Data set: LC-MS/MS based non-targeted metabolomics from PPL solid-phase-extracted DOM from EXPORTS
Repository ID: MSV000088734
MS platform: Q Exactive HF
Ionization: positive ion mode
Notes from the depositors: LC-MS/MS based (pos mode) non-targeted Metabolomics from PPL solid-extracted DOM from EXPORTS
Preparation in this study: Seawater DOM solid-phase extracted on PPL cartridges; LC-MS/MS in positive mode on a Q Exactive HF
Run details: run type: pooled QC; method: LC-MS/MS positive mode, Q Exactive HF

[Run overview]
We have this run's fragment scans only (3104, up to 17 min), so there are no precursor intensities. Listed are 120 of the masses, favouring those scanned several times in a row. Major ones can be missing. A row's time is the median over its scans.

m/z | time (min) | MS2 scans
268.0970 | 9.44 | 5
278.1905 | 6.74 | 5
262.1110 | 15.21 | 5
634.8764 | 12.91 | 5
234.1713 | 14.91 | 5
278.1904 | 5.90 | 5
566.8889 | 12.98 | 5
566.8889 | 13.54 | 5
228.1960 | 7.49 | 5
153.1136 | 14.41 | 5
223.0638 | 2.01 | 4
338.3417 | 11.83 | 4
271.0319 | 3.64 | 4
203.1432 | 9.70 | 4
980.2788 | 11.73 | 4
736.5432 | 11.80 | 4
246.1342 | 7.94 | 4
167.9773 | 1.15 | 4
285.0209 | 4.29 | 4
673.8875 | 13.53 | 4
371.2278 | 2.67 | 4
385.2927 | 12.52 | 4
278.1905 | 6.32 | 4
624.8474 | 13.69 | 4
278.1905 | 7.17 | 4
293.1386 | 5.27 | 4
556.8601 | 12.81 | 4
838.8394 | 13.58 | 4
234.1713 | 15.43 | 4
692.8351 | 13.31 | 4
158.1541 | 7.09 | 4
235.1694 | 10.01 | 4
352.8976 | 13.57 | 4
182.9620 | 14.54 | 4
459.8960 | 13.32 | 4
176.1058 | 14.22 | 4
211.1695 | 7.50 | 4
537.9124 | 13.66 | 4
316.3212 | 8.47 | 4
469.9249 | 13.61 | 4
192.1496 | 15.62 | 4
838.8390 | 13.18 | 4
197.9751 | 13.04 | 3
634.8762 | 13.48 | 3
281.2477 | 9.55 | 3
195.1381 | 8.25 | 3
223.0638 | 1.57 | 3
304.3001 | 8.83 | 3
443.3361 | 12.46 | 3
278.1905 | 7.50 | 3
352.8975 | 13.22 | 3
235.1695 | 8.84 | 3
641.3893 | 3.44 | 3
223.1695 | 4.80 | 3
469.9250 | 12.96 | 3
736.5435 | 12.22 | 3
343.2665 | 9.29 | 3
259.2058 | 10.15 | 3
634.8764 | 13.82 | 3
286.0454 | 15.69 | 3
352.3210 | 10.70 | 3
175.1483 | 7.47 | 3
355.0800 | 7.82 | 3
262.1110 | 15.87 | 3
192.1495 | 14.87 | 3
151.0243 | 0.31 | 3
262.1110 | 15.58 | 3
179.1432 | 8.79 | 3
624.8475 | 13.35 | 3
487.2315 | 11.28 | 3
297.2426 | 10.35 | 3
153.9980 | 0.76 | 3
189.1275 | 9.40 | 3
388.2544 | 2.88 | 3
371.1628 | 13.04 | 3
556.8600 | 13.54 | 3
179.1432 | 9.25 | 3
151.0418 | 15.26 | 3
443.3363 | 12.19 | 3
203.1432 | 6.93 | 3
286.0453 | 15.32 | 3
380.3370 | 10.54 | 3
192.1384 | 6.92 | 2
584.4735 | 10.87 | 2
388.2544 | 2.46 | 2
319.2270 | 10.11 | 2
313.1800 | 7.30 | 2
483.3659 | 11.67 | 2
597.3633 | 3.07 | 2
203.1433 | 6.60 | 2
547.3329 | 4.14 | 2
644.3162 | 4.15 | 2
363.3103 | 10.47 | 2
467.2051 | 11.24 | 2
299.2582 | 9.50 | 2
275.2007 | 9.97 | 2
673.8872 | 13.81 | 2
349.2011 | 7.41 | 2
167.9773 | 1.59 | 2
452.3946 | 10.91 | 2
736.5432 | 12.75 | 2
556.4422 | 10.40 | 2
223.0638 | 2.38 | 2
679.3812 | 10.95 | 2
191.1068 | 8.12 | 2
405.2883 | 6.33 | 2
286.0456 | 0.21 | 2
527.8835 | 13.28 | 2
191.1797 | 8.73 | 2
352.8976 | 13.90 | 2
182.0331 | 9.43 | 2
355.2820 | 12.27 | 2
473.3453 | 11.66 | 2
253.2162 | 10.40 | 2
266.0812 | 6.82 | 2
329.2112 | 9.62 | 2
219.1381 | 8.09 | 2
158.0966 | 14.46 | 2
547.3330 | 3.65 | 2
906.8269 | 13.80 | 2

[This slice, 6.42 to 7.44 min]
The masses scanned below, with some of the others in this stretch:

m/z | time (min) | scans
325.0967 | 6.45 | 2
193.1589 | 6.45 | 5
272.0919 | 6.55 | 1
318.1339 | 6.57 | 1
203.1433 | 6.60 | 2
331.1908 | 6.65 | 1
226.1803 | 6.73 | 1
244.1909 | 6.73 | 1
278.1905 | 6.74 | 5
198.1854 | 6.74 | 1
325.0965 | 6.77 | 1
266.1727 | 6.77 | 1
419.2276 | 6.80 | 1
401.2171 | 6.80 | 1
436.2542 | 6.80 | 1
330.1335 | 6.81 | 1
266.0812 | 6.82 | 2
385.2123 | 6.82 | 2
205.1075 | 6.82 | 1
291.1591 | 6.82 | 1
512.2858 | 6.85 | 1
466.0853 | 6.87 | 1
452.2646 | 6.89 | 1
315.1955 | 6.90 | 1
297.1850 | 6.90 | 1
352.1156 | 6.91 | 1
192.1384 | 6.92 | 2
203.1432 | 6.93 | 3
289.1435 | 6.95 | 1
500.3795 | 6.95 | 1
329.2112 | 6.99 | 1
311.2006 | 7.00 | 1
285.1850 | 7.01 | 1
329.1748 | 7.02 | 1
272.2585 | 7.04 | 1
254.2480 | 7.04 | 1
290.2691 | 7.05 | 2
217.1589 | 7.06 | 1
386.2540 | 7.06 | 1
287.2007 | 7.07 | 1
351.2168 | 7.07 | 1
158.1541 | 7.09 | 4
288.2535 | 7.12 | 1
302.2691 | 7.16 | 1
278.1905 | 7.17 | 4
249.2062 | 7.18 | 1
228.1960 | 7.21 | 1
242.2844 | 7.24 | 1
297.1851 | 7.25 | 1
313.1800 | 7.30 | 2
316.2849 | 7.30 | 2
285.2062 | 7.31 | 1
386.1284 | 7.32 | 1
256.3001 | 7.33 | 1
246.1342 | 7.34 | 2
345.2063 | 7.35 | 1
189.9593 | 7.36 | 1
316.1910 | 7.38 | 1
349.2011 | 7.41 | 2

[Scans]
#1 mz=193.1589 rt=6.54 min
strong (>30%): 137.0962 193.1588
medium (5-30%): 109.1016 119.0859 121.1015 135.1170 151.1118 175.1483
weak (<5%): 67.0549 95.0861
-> Level 3: related to the [M+H]+ ion of Cashmeran, CC1C(C)(C)C2=C(C(=O)CCC2)C1(C)C, with -CH2 (-14.0157 Da). Likely C13H20O, observed as [M+H]+. Likely change: one CH2 fewer (demethylated form or lower homolog). The formula is firmer than the structure.
Peak formulas, by exact mass:
  m/z 193.1588 C13H21O+ precursor
  m/z 175.1483 C13H19+ (loss of H2O)
  m/z 151.1118 C10H15O+ (loss of C3H6)
  m/z 137.0962 C9H13O+ (loss of C4H8)
  m/z 135.1170 C10H15+ (loss of C3H6O)
  m/z 121.1015 C9H13+ (loss of C4H8O)
  m/z 119.0859 C9H11+ (loss of C4H10O)
  m/z 109.1016 C8H13+ (loss of C5H8O)
  m/z 95.0861 C7H11+ (loss of C6H10O)
  m/z 67.0549 C5H7+ (loss of C8H14O)

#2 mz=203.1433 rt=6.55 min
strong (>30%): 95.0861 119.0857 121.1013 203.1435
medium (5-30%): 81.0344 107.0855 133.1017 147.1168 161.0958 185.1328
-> The ion is C14H19O+. Estimated probability 1.00.
Peak formulas, by exact mass:
  m/z 203.1435 C14H19O+ precursor
  m/z 185.1328 C14H17+ (loss of H2O)
  m/z 161.0958 C11H13O+ (loss of C3H6)
  m/z 147.1168 C11H15+ (loss of C3H4O)
  m/z 133.1017 C10H13+ (loss of C4H6O)
  m/z 121.1013 C9H13+ (loss of C5H6O)
  m/z 119.0857 C9H11+ (loss of C5H8O)
  m/z 107.0855 C8H11+ (loss of C6H8O)
  m/z 95.0861 C7H11+ (loss of C7H8O)
  m/z 81.0344 C5H5O+ (loss of C9H14)

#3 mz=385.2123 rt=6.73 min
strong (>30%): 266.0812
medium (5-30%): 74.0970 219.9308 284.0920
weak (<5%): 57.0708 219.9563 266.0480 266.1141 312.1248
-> Fragments with one fitting formula: 74.0970 C4H12N+. Tentative formulas, best first: C22H29N2O4+ 0.13.

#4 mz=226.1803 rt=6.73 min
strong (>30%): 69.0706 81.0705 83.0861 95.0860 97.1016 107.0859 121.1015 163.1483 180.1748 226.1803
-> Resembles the [M+H-H2O]+ spectrum of FA 13:1;O2 (m/z 227.1642); the precursor differs by +HN -O. That gives C13H24NO2+. Likely change: O replaced by NH (such as acid to amide). The link is tentative.
Peak formulas, by exact mass:
  m/z 226.1803 C13H24NO2+ precursor
  m/z 180.1748 C12H22N+ (loss of CH2O2)
  m/z 163.1483 C12H19+ (loss of CH5NO2)
  m/z 121.1015 C9H13+ (loss of C4H11NO2)
  m/z 107.0859 C8H11+ (loss of C5H13NO2)
  m/z 97.1016 C7H13+ (loss of C6H11NO2)
  m/z 95.0860 C7H11+ (loss of C6H13NO2)
  m/z 83.0861 C6H11+ (loss of C7H13NO2)
  m/z 81.0705 C6H9+ (loss of C7H15NO2)
  m/z 69.0706 C5H9+ (loss of C8H15NO2)

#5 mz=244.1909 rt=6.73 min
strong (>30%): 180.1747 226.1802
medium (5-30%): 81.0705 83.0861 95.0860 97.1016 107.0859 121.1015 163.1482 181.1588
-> Likely formula C13H25NO3 ([M+H]+, ion C13H26NO3+). Estimated probability 0.98. Class: Fatty Acyls.
Candidates for C13H25NO3 [M+H]+, with the chance of each:
  13-amino-13-oxotridecanoic acid, NC(=O)CCCCCCCCCCCC(=O)O (in silico) (0.21)
  something else (0.79)
Peak formulas, by exact mass:
  m/z 226.1802 C13H24NO2+ (loss of H2O)
  m/z 181.1588 C12H21O+ (loss of CH5NO2)
  m/z 180.1747 C12H22N+ (loss of CH2O2 + H2O)
  m/z 163.1482 C12H19+
  m/z 121.1015 C9H13+
  m/z 107.0859 C8H11+
  m/z 97.1016 C7H13+ (loss of C6H13NO3)
  m/z 95.0860 C7H11+ (loss of C6H15NO3)
  m/z 83.0861 C6H11+ (loss of C7H15NO3)
  m/z 81.0705 C6H9+ (loss of C7H17NO3)

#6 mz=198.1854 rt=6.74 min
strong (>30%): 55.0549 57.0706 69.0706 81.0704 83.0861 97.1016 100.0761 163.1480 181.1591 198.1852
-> The ion is C12H24NO+. Estimated probability 1.00. Class: Fatty Acyls.
Peak formulas, by exact mass:
  m/z 198.1852 C12H24NO+ precursor
  m/z 181.1591 C12H21O+ (loss of NH3)
  m/z 163.1480 C12H19+ (loss of H2O + NH3)
  m/z 100.0761 C5H10NO+ (loss of C7H14)
  m/z 97.1016 C7H13+ (loss of C5H11NO)
  m/z 83.0861 C6H11+ (loss of C6H13NO)
  m/z 81.0704 C6H9+ (loss of C6H15NO)
  m/z 69.0706 C5H9+ (loss of C7H15NO)
  m/z 57.0706 C4H9+ (loss of C8H15NO)
  m/z 55.0549 C4H7+ (loss of C8H17NO)

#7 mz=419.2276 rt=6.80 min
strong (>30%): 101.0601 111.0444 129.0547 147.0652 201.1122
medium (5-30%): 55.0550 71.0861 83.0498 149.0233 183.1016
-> [M+H]+ of C20H34O9; a weak lead is (AA-BD)2 linear, O=C(O)CCCCC(=O)OCCCCOC(=O)CCCCC(=O)OCCCCO or something close to it. Estimated probability 0.58.
Candidates for C20H34O9 [M+H]+, with the chance of each:
  (AA-BD)2 linear, O=C(O)CCCCC(=O)OCCCCOC(=O)CCCCC(=O)OCCCCO (0.24)
  something else (0.76)
Peak formulas, by exact mass:
  m/z 201.1122 C10H17O4+
  m/z 183.1016 C10H15O3+
  m/z 149.0233 C8H5O3+
  m/z 147.0652 C6H11O4+
  m/z 129.0547 C6H9O3+
  m/z 111.0444 C6H7O2+
  m/z 101.0601 C5H9O2+
  m/z 83.0498 C5H7O+
  m/z 71.0861 C5H11+
  m/z 55.0550 C4H7+

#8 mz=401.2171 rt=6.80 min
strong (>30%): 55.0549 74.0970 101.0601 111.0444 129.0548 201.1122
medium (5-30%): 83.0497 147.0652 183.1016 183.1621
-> Elutes with scan 7, and the two masses fit one molecule, C20H34O9, as [M+H]+ there and [M+H-H2O]+ here. The ion is then C20H33O8+.
Peak formulas, by exact mass:
  m/z 201.1122 C10H17O4+
  m/z 183.1016 C10H15O3+
  m/z 147.0652 C6H11O4+
  m/z 129.0548 C6H9O3+
  m/z 111.0444 C6H7O2+
  m/z 101.0601 C5H9O2+
  m/z 83.0497 C5H7O+
  m/z 55.0549 C4H7+

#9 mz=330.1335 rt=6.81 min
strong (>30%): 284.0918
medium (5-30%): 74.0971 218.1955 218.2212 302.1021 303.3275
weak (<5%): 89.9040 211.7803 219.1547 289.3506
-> Likely formula C18H19NO5 ([M+H]+, ion C18H20NO5+). Estimated probability 0.85.
Peak formulas, by exact mass:
  m/z 284.0918 C16H14NO4+ (loss of C2H6O)
  m/z 74.0971 C4H12N+

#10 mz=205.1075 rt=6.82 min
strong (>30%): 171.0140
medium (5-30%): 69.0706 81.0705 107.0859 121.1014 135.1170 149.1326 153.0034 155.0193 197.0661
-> Fragments with one fitting formula: 135.1170 C10H15+, 81.0705 C6H9+.

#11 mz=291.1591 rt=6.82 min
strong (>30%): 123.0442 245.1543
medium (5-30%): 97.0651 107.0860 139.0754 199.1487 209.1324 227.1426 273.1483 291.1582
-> Likely formula C17H22O4 ([M+H]+, ion C17H23O4+). Estimated probability 0.95.
Candidates for C17H22O4 [M+H]+, with the chance of each:
  CC1(C(=O)O)CCCC2(C)C3CCC(=O)C=C3C(=O)CC12 (0.11)
  something else (0.89)
Peak formulas, by exact mass:
  m/z 291.1582 C17H23O4+ precursor
  m/z 245.1543 C16H21O2+ (loss of CH2O2)
  m/z 209.1324 C16H17+
  m/z 199.1487 C15H19+ (loss of C2H4O4)
  m/z 139.0754 C8H11O2+ (loss of C9H12O2)
  m/z 123.0442 C7H7O2+ (loss of C10H16O2)
  m/z 107.0860 C8H11+ (loss of C9H12O4)
  m/z 97.0651 C6H9O+ (loss of C11H14O3)

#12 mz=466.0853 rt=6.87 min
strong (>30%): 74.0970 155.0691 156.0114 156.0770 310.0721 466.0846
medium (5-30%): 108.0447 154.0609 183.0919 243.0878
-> [M+H]+ of C18H19N5O6S2; best candidate, uncertain: COc1cc(NS(=O)(=O)c2ccc(NS(=O)(=O)c3ccc(N)cc3)cc2)nc(OC)n1. Estimated probability 0.62. Class: Benzene and substituted derivatives.
Candidates for C18H19N5O6S2 [M+H]+, with the chance of each:
  COc1cc(NS(=O)(=O)c2ccc(NS(=O)(=O)c3ccc(N)cc3)cc2)nc(OC)n1 (0.62)
  COc1ncnc(NS(=O)(=O)c2ccc(NS(=O)(=O)c3ccc(N)cc3)cc2)c1OC (0.08)
  something else (0.30)
Peak formulas, by exact mass:
  m/z 466.0846 C18H20N5O6S2+ precursor
  m/z 156.0770 C6H10N3O2+
  m/z 156.0114 C6H6NO2S+
  m/z 155.0691 C6H9N3O2+•
  m/z 154.0609 C6H8N3O2+
  m/z 108.0447 C6H6NO+
  m/z 74.0970 C4H12N+

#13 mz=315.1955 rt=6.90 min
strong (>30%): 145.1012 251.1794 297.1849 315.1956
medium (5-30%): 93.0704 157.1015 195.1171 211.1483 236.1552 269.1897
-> The ion is C20H27O3+. Estimated probability 1.00. Class: Prenol lipids.
Peak formulas, by exact mass:
  m/z 315.1956 C20H27O3+ precursor
  m/z 297.1849 C20H25O2+ (loss of H2O)
  m/z 251.1794 C19H23+ (loss of CH2O2 + H2O)
  m/z 211.1483 C16H19+ (loss of C4H8O3)
  m/z 195.1171 C15H15+ (loss of C5H12O3)
  m/z 157.1015 C12H13+ (loss of C8H14O3)
  m/z 145.1012 C11H13+ (loss of C9H14O3)
  m/z 93.0704 C7H9+

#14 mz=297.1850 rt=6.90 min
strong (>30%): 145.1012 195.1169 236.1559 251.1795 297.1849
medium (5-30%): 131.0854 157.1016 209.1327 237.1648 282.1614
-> The ion is C20H25O2+. Estimated probability 1.00. Class: Prenol lipids.
Peak formulas, by exact mass:
  m/z 297.1849 C20H25O2+ precursor
  m/z 282.1614 C19H22O2+•
  m/z 251.1795 C19H23+ (loss of CH2O2)
  m/z 237.1648 C18H21+ (loss of C2H4O2)
  m/z 236.1559 C18H20+•
  m/z 209.1327 C16H17+ (loss of C4H8O2)
  m/z 195.1169 C15H15+ (loss of C5H10O2)
  m/z 157.1016 C12H13+ (loss of C8H12O2)
  m/z 145.1012 C11H13+ (loss of C9H12O2)
  m/z 131.0854 C10H11+ (loss of C10H14O2)

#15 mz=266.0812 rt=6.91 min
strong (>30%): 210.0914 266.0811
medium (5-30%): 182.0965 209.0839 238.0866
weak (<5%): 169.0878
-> The ion is C16H12NO3+. Estimated probability 1.00.
Peak formulas, by exact mass:
  m/z 266.0811 C16H12NO3+ precursor
  m/z 238.0866 C15H12NO2+ (loss of CO)
  m/z 210.0914 C14H12NO+ (loss of C2O2)
  m/z 182.0965 C13H12N+ (loss of C3O3)

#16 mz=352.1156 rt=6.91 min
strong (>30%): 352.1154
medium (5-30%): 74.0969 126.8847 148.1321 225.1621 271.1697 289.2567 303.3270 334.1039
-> Tentative composition C18H19NNaO5+. This ion alone may not settle the call.

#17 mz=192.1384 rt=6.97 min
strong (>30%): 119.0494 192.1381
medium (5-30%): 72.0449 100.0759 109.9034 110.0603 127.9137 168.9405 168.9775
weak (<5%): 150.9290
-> The ion is C12H18NO+. Estimated probability 1.00. Class: Benzene and substituted derivatives.
Peak formulas, by exact mass:
  m/z 192.1381 C12H18NO+ precursor
  m/z 119.0494 C8H7O+ (loss of C4H11N)
  m/z 110.0603 C6H8NO+ (loss of C6H10)
  m/z 100.0759 C5H10NO+ (loss of C7H8)
  m/z 72.0449 C3H6NO+ (loss of C9H12)

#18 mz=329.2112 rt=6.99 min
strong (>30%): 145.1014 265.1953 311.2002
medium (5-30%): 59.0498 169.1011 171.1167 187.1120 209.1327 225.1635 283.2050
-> The ion is C21H29O3+. Estimated probability 1.00. Class: Prenol lipids.
Peak formulas, by exact mass:
  m/z 265.1953 C20H25+ (loss of CH2O2 + H2O)
  m/z 225.1635 C17H21+ (loss of C4H8O3)
  m/z 209.1327 C16H17+ (loss of C5H12O3)
  m/z 187.1120 C13H15O+ (loss of C8H14O2)
  m/z 171.1167 C13H15+ (loss of C8H14O3)
  m/z 169.1011 C13H13+ (loss of C8H16O3)
  m/z 145.1014 C11H13+ (loss of C10H16O3)
  m/z 59.0498 C3H7O+

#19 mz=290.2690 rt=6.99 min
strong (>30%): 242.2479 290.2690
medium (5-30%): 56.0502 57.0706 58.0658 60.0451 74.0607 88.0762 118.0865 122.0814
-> The ion is C16H36NO3+. Estimated probability 0.99. Class: Organonitrogen compounds.
Peak formulas, by exact mass:
  m/z 290.2690 C16H36NO3+ precursor
  m/z 242.2479 C15H32NO+ (loss of CH4O2)
  m/z 122.0814 C4H12NO3+ (loss of C12H24)
  m/z 118.0865 C5H12NO2+ (loss of C11H24O)
  m/z 88.0762 C4H10NO+
  m/z 74.0607 C3H8NO+
  m/z 60.0451 C2H6NO+
  m/z 58.0658 C3H8N+
  m/z 57.0706 C4H9+
  m/z 56.0502 C3H6N+

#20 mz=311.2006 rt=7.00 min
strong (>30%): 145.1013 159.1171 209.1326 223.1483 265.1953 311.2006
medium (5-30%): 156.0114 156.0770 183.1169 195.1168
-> The ion is C21H27O2+. Estimated probability 0.98.
Peak formulas, by exact mass:
  m/z 311.2006 C21H27O2+ precursor
  m/z 265.1953 C20H25+ (loss of CH2O2)
  m/z 223.1483 C17H19+ (loss of C4H8O2)
  m/z 209.1326 C16H17+ (loss of C5H10O2)
  m/z 195.1168 C15H15+ (loss of C6H12O2)
  m/z 183.1169 C14H15+ (loss of C7H12O2)
  m/z 159.1171 C12H15+ (loss of C9H12O2)
  m/z 145.1013 C11H13+ (loss of C10H14O2)

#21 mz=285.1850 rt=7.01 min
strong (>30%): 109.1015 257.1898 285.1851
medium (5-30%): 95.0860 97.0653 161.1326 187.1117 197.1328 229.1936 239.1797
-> The ion is C19H25O2+. Estimated probability 1.00.
Peak formulas, by exact mass:
  m/z 285.1851 C19H25O2+ precursor
  m/z 257.1898 C18H25O+ (loss of CO)
  m/z 239.1797 C18H23+ (loss of CH2O2)
  m/z 197.1328 C15H17+ (loss of C4H8O2)
  m/z 187.1117 C13H15O+ (loss of C6H10O)
  m/z 161.1326 C12H17+ (loss of C7H8O2)
  m/z 109.1015 C8H13+ (loss of C11H12O2)
  m/z 97.0653 C6H9O+ (loss of C13H16O)
  m/z 95.0860 C7H11+ (loss of C12H14O2)

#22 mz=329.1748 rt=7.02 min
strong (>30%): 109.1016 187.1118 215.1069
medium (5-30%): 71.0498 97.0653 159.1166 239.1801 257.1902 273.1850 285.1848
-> The ion is C20H25O4+. Estimated probability 0.98.
Peak formulas, by exact mass:
  m/z 273.1850 C18H25O2+ (loss of C2O2)
  m/z 257.1902 C18H25O+ (loss of C2O3)
  m/z 239.1801 C18H23+ (loss of C2H2O4)
  m/z 215.1069 C14H15O2+ (loss of C6H10O2)
  m/z 187.1118 C13H15O+ (loss of C7H10O3)
  m/z 159.1166 C12H15+ (loss of C8H10O4)
  m/z 109.1016 C8H13+
  m/z 97.0653 C6H9O+
  m/z 71.0498 C4H7O+

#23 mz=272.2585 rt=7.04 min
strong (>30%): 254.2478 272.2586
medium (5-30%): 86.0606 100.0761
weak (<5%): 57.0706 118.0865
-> Likely formula C16H33NO2 ([M+H]+, ion C16H34NO2+). Estimated probability 0.80.
Candidates for C16H33NO2 [M+H]+, with the chance of each:
  CCCCCCCCCCCCN1CCOC(O)C1 (in silico) (0.11)
  something else (0.89)
Peak formulas, by exact mass:
  m/z 272.2586 C16H34NO2+ precursor
  m/z 254.2478 C16H32NO+ (loss of H2O)
  m/z 118.0865 C5H12NO2+ (loss of C11H22)
  m/z 100.0761 C5H10NO+ (loss of C11H24O)
  m/z 86.0606 C4H8NO+ (loss of C12H26O)
  m/z 57.0706 C4H9+

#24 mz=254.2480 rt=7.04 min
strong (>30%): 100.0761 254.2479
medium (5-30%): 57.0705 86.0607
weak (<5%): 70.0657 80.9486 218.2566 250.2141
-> Elutes with scan 23, and the two masses fit one molecule, C16H33NO2, as [M+H]+ there and [M+H-H2O]+ here. So this ion is probably C16H32NO+.
Peak formulas, by exact mass:
  m/z 254.2479 C16H32NO+ precursor
  m/z 100.0761 C5H10NO+ (loss of C11H22)
  m/z 86.0607 C4H8NO+ (loss of C12H24)
  m/z 70.0657 C4H8N+ (loss of C12H24O)
  m/z 57.0705 C4H9+ (loss of C12H23NO)

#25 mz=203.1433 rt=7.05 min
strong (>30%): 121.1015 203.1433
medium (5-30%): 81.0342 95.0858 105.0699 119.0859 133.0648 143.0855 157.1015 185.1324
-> The ion is C14H19O+. Estimated probability 1.00.
Peak formulas, by exact mass:
  m/z 203.1433 C14H19O+ precursor
  m/z 185.1324 C14H17+ (loss of H2O)
  m/z 157.1015 C12H13+ (loss of C2H6O)
  m/z 143.0855 C11H11+ (loss of C3H8O)
  m/z 133.0648 C9H9O+ (loss of C5H10)
  m/z 121.1015 C9H13+ (loss of C5H6O)
  m/z 119.0859 C9H11+ (loss of C5H8O)
  m/z 105.0699 C8H9+ (loss of C6H10O)
  m/z 95.0858 C7H11+ (loss of C7H8O)
  m/z 81.0342 C5H5O+ (loss of C9H14)

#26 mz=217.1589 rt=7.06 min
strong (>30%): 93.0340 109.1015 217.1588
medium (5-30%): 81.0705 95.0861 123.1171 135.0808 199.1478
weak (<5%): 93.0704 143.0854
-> The ion is C15H21O+. Estimated probability 1.00.
Peak formulas, by exact mass:
  m/z 217.1588 C15H21O+ precursor
  m/z 199.1478 C15H19+ (loss of H2O)
  m/z 143.0854 C11H11+ (loss of C4H10O)
  m/z 135.0808 C9H11O+ (loss of C6H10)
  m/z 123.1171 C9H15+ (loss of C6H6O)
  m/z 109.1015 C8H13+ (loss of C7H8O)
  m/z 95.0861 C7H11+ (loss of C8H10O)
  m/z 93.0704 C7H9+ (loss of C8H12O)
  m/z 93.0340 C6H5O+ (loss of C9H16)
  m/z 81.0705 C6H9+ (loss of C9H12O)

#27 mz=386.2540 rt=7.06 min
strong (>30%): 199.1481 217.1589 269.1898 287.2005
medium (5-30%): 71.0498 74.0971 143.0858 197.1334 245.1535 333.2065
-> Likely formula C20H32O6 ([M+NH4]+, ion C20H36NO6+).

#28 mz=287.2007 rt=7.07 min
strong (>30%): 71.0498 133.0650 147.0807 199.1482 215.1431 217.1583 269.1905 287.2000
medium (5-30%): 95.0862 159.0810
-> The ion is C19H27O2+. Estimated probability 0.99.
Peak formulas, by exact mass:
  m/z 287.2000 C19H27O2+ precursor
  m/z 269.1905 C19H25O+ (loss of H2O)
  m/z 215.1431 C15H19O+ (loss of C4H8O)
  m/z 199.1482 C15H19+ (loss of C4H8O2)
  m/z 159.0810 C11H11O+ (loss of C8H16O)
  m/z 147.0807 C10H11O+ (loss of C9H16O)
  m/z 133.0650 C9H9O+ (loss of C10H18O)
  m/z 95.0862 C7H11+ (loss of C12H16O2)
  m/z 71.0498 C4H7O+

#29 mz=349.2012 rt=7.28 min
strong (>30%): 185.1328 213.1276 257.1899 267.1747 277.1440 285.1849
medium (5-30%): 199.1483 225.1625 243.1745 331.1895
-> Likely formula C20H28O5 ([M+H]+, ion C20H29O5+). Estimated probability 0.87.
Peak formulas, by exact mass:
  m/z 285.1849 C19H25O2+ (loss of CH2O2 + H2O)
  m/z 277.1440 C16H21O4+ (loss of C4H8O)
  m/z 267.1747 C19H23O+
  m/z 257.1899 C18H25O+ (loss of C2H4O4)
  m/z 243.1745 C17H23O+ (loss of C3H6O4)
  m/z 213.1276 C15H17O+ (loss of C5H12O4)
  m/z 199.1483 C15H19+ (loss of C5H10O5)
  m/z 185.1328 C14H17+ (loss of C6H12O5)

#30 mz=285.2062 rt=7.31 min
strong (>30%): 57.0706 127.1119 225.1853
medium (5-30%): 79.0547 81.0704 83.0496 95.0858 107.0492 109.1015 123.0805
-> The ion is C16H29O4+. Estimated probability 0.99.
Peak formulas, by exact mass:
  m/z 225.1853 C14H25O2+ (loss of C2H4O2)
  m/z 127.1119 C8H15O+ (loss of C8H14O3)
  m/z 123.0805 C8H11O+ (loss of C8H18O3)
  m/z 109.1015 C8H13+ (loss of C8H16O4)
  m/z 107.0492 C7H7O+
  m/z 95.0858 C7H11+ (loss of C9H18O4)
  m/z 83.0496 C5H7O+
  m/z 81.0704 C6H9+
  m/z 79.0547 C6H7+
  m/z 57.0706 C4H9+

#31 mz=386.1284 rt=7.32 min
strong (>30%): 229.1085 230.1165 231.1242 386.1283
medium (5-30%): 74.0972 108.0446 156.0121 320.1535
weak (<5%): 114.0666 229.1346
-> Likely formula C18H19N5O3S ([M+H]+, ion C18H20N5O3S+). Estimated probability 0.97. Class: Benzene and substituted derivatives.
Candidates for C18H19N5O3S [M+H]+, with the chance of each:
  Nc1ccc(S(=O)(=O)Nc2nc3ccccc3nc2N2CCOCC2)cc1 (0.11)
  something else (0.89)
Peak formulas, by exact mass:
  m/z 386.1283 C18H20N5O3S+ precursor
  m/z 231.1242 C12H15N4O+ (loss of C6H5NO2S)
  m/z 230.1165 C12H14N4O+•
  m/z 229.1346 C14H17N2O+ (loss of C4H3N3O2S)
  m/z 229.1085 C12H13N4O+ (loss of C6H7NO2S)
  m/z 156.0121 C6H6NO2S+
  m/z 114.0666 C4H8N3O+
  m/z 108.0446 C6H6NO+
  m/z 74.0972 C4H12N+

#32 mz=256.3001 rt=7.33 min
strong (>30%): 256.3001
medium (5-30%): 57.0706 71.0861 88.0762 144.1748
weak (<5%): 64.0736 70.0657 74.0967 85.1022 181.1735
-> The ion is C17H38N+. Estimated probability 1.00. Class: Organonitrogen compounds.
Peak formulas, by exact mass:
  m/z 256.3001 C17H38N+ precursor
  m/z 144.1748 C9H22N+ (loss of C8H16)
  m/z 85.1022 C6H13+ (loss of C11H25N)
  m/z 71.0861 C5H11+ (loss of C12H27N)
  m/z 57.0706 C4H9+ (loss of C13H29N)

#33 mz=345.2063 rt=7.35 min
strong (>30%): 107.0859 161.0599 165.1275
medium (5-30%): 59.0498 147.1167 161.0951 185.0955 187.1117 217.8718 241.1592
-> The ion is C21H29O4+. Estimated probability 0.99.
Peak formulas, by exact mass:
  m/z 241.1592 C17H21O+ (loss of C4H8O3)
  m/z 187.1117 C13H15O+ (loss of C8H14O3)
  m/z 165.1275 C11H17O+ (loss of C10H12O3)
  m/z 161.0599 C10H9O2+ (loss of C11H20O2)
  m/z 147.1167 C11H15+ (loss of C10H14O4)
  m/z 107.0859 C8H11+
  m/z 59.0498 C3H7O+

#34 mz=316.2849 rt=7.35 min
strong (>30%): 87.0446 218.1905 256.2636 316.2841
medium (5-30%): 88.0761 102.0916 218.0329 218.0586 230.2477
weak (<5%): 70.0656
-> [M+H]+ of C18H37NO3; a weak lead is 2-[dodecyl(2-hydroxyethyl)amino]ethyl acetate, CCCCCCCCCCCCN(CCO)CCOC(C)=O or something close to it. Estimated probability 0.57.
Peak formulas, by exact mass:
  m/z 316.2841 C18H38NO3+ precursor
  m/z 256.2636 C16H34NO+ (loss of C2H4O2)
  m/z 230.2477 C14H32NO+ (loss of C4H6O2)
  m/z 218.1905 C15H24N+
  m/z 102.0916 C5H12NO+
  m/z 88.0761 C4H10NO+
  m/z 87.0446 C4H7O2+

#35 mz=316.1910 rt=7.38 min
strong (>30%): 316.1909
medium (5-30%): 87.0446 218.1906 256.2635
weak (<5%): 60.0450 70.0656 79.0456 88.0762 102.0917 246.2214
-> Tentative composition C19H26NO3+. Estimated probability 0.53.
Peak formulas, by exact mass:
  m/z 316.1909 C19H26NO3+ precursor
  m/z 218.1906 C15H24N+ (loss of C4H2O3)
  m/z 102.0917 C5H12NO+
  m/z 88.0762 C4H10NO+
  m/z 87.0446 C4H7O2+
  m/z 70.0656 C4H8N+
  m/z 60.0450 C2H6NO+

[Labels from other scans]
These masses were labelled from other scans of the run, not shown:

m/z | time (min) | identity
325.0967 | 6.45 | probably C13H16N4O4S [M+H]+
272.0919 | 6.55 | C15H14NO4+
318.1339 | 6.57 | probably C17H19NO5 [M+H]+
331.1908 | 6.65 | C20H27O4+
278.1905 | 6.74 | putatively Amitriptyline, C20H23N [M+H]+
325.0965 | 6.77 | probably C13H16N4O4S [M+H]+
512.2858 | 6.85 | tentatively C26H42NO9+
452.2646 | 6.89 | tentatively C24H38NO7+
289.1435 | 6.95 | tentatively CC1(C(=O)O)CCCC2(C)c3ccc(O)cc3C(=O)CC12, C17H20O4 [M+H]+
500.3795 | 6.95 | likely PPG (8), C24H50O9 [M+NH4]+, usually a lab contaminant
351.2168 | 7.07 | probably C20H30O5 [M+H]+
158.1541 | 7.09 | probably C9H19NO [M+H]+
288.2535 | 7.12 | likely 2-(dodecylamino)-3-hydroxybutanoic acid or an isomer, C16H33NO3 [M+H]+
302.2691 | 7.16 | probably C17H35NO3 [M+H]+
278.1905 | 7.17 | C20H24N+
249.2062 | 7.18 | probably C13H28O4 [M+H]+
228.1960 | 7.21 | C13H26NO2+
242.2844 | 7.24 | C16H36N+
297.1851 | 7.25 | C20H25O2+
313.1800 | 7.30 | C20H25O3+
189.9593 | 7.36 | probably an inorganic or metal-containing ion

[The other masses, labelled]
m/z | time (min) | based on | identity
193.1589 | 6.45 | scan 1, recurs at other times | probably C13H20O [M+H]+ (perhaps background, or a peak's tail)
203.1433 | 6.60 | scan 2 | C14H19O+
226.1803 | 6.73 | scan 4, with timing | probably [M+H-H2O]+ of the molecule that gives 244.1909 (C13H25NO3)
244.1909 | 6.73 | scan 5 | probably C13H25NO3 [M+H]+
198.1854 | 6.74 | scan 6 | C12H24NO+
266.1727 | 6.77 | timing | probably [M+Na]+ of the molecule that gives 244.1909 (C13H25NO3)
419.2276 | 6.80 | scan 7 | tentatively (AA-BD)2 linear or an isomer, C20H34O9 [M+H]+, usually a lab contaminant
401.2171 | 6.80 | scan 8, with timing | probably [M+H-H2O]+ of the molecule that gives 419.2276 (tentatively (AA-BD)2 linear or an isomer), usually a lab contaminant
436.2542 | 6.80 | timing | probably [M+NH4]+ of the molecule that gives 419.2276 (tentatively (AA-BD)2 linear or an isomer), usually a lab contaminant
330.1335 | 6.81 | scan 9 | probably C18H19NO5 [M+H]+
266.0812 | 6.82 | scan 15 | C16H12NO3+
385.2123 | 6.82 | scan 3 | unlabelled
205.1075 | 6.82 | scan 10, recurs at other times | unlabelled (perhaps background, or a peak's tail)
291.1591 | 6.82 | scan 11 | probably C17H22O4 [M+H]+
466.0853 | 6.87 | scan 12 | tentatively COc1cc(NS(=O)(=O)c2ccc(NS(=O)(=O)c3ccc(N)cc3)cc2)nc(OC)n1, C18H19N5O6S2 [M+H]+, often an added standard
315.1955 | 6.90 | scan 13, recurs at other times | C20H27O3+ (perhaps background, or a peak's tail)
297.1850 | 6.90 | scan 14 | C20H25O2+
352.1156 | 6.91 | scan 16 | tentatively C18H19NNaO5+
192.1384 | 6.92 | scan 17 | C12H18NO+
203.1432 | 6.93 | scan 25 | C14H19O+
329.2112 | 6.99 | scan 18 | C21H29O3+
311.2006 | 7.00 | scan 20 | C21H27O2+
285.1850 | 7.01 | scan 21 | C19H25O2+
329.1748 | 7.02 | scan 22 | C20H25O4+
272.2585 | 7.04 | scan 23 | probably C16H33NO2 [M+H]+
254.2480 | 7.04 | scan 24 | C16H32NO+
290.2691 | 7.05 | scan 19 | C16H36NO3+
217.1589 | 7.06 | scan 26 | C15H21O+
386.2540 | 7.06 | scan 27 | probably C20H32O6 [M+NH4]+
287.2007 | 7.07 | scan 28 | C19H27O2+
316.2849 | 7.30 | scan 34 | tentatively 2-[dodecyl(2-hydroxyethyl)amino]ethyl acetate or an isomer, C18H37NO3 [M+H]+, usually a lab contaminant
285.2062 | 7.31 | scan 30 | C16H29O4+
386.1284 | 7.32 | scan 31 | probably C18H19N5O3S [M+H]+
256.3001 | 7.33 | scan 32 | C17H38N+
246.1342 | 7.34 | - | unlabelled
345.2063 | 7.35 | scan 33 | C21H29O4+
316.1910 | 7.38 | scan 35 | tentatively C19H26NO3+
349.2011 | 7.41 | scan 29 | probably C20H28O5 [M+H]+

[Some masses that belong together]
- At 6.73 min, 3 masses probably come from one molecule, C13H25NO3: 244.1909 [M+H]+, 266.1727 [M+Na]+ and 226.1803 [M+H-H2O]+.
- At 6.80 min, 3 masses probably come from one molecule, tentatively (AA-BD)2 linear or an isomer (C20H34O9), usually a lab contaminant: 419.2276 [M+H]+, 436.2542 [M+NH4]+ and 401.2171 [M+H-H2O]+.